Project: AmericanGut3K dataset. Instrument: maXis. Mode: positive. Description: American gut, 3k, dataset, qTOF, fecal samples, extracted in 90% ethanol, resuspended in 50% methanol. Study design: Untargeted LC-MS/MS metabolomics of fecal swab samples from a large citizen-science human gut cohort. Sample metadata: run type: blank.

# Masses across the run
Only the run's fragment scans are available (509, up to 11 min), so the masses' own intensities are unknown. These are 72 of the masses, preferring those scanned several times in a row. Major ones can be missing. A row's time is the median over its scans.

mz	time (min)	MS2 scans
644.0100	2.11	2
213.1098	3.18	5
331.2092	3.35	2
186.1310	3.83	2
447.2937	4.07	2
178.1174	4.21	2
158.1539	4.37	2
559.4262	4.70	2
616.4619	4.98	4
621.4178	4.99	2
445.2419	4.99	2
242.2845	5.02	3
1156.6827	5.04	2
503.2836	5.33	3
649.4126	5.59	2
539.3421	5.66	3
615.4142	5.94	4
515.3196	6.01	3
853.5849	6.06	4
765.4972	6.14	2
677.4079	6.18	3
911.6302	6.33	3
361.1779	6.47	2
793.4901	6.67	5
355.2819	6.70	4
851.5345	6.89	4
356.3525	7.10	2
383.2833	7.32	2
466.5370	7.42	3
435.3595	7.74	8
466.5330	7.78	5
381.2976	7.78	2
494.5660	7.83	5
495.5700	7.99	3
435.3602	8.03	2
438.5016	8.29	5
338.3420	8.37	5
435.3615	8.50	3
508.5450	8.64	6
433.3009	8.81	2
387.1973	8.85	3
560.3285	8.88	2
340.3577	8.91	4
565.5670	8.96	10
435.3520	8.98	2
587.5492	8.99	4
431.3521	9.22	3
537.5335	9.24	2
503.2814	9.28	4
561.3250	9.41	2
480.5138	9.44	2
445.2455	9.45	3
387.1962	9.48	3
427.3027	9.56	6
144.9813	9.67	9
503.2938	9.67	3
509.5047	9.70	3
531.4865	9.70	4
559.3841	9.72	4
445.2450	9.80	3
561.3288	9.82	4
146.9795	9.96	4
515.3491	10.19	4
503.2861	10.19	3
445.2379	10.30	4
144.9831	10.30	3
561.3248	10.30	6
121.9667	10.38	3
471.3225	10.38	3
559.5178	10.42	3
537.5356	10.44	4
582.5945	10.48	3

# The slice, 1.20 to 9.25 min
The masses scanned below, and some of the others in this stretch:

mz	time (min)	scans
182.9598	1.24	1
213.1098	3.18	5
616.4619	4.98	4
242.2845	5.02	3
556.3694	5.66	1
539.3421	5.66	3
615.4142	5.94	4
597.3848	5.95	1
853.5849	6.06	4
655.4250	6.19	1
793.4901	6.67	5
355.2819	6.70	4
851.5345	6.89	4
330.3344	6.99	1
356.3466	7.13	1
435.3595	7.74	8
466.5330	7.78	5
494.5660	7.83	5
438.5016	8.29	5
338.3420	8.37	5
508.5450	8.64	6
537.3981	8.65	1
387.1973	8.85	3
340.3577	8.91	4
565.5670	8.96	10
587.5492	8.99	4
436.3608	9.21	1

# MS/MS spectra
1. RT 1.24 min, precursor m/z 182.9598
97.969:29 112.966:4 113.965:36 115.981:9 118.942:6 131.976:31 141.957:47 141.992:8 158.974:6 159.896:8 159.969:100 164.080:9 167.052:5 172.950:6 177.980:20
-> Likely inorganic or metal-containing ion.

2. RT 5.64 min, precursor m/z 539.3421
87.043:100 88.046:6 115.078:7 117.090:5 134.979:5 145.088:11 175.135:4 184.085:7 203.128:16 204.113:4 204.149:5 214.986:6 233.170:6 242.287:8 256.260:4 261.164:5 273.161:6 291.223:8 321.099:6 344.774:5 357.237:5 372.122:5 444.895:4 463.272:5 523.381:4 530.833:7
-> Tentative composition C26H51O11+. This ion alone may not settle the call.

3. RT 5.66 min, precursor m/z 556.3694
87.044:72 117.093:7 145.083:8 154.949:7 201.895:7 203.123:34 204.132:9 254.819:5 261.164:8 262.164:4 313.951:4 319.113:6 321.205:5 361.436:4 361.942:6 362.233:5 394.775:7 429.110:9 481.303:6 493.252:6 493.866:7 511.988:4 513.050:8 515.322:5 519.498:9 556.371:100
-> [M+NH4]+ of C26H50O11, probably CCCCCCCCCC(=O)OCCOCCOCCOCCOCCOCCOCCOCC(=O)O. Likely class: Carboxylic acids and derivatives. This scan alone may not settle the call.
Fragment ions:
- 87.044 C4H7O2+
- 261.164 C20H21+
- 262.164 C12H24NO5+
- 556.371 precursor
Chance of each structure for C26H50O11 [M+NH4]+:
- CCCCCCCCCC(=O)OCCOCCOCCOCCOCCOCCOCCOCC(=O)O: 73%
- none of these: 27%

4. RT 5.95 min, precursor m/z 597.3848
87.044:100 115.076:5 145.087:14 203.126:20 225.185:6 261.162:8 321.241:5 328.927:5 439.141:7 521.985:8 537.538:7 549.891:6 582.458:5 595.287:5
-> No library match. No confident formula. Fragments with one fitting formula: 145.087 C7H13O3+, 115.076 C6H11O2+, 87.044 C4H7O2+.

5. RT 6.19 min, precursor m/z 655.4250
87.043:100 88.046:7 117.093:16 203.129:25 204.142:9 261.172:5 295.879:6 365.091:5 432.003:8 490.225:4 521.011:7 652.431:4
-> Tentative composition C32H63O13+.
Fragment ions:
- 87.043 C4H7O2+
Chance of each structure for C32H62O13 [M+H]+:
- C=CCOC(C)COC(C)COC(C)COC(C)COC(C)COC(C)COC(C)COC(C)COC(=O)OCC(CO)CO: 14%
- CCCCCCCCCC(=O)OCCOCCOCCOCCOCCOCCOCCOCCOCCOCCOC(C)=O: 3%
- none of these: 83%

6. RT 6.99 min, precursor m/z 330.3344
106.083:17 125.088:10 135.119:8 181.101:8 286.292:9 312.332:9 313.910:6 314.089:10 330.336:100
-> Tentative composition C20H44NO2+. This scan alone may not settle the call.

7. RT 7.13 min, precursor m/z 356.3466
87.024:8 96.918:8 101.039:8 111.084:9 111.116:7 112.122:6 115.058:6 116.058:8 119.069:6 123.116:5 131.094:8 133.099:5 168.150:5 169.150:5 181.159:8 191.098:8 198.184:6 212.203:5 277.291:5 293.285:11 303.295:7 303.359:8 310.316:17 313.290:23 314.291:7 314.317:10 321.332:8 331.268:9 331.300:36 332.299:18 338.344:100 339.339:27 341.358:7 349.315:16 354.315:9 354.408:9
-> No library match. No confident formula. Fragments with one fitting formula: 123.116 C9H15+, 119.069 C5H11O3+, 111.116 C8H15+, 101.039 C8H5+.

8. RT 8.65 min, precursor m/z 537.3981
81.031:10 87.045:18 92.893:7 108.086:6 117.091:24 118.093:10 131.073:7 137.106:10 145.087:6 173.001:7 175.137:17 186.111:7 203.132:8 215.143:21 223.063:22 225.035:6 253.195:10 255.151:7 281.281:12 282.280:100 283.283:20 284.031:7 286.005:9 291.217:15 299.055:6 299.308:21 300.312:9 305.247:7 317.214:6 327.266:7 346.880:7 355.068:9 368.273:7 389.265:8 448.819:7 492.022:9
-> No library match. No confident formula. Fragments with one fitting formula: 145.087 C7H13O3+, 137.106 C8H13N2+, 117.091 C6H13O2+.

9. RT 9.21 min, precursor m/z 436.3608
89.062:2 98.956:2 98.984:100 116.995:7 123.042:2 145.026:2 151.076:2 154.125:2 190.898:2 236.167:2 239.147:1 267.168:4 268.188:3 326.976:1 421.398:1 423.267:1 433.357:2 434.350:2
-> Tentative composition C24H52O4P+. What was isolated is the M+1 isotope of that ion.

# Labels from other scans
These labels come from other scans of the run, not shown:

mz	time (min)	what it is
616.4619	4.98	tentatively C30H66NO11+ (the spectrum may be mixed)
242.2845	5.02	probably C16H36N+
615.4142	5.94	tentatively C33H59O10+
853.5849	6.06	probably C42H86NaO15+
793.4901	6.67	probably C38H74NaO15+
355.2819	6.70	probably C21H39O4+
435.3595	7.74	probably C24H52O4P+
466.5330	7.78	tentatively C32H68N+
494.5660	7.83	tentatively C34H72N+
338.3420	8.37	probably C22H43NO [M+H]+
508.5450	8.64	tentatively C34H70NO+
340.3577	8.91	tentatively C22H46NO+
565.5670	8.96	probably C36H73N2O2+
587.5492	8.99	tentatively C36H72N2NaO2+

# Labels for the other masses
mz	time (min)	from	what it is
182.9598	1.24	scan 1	probably an inorganic or metal-containing ion
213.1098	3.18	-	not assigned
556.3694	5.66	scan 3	likely CCCCCCCCCC(=O)OCCOCCOCCOCCOCCOCCOCCOCC(=O)O, C26H50O11 [M+NH4]+, usually a lab contaminant
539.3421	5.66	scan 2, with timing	probably [M+H]+ of the molecule that gives 556.3694 (likely CCCCCCCCCC(=O)OCCOCCOCCOCCOCCOCCOCCOCC(=O)O), usually a lab contaminant
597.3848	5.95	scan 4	not assigned
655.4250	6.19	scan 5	tentatively C32H63O13+
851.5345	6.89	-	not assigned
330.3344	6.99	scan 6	tentatively C20H44NO2+
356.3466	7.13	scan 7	not assigned
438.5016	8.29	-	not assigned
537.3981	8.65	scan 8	not assigned
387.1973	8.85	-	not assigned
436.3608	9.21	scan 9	perhaps an isotope peak of C24H52O4P+

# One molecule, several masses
- At 5.66 min, 2 masses probably come from one molecule, likely CCCCCCCCCC(=O)OCCOCCOCCOCCOCCOCCOCCOCC(=O)O (C26H50O11), usually a lab contaminant: 556.3694 [M+NH4]+ and 539.3421 [M+H]+.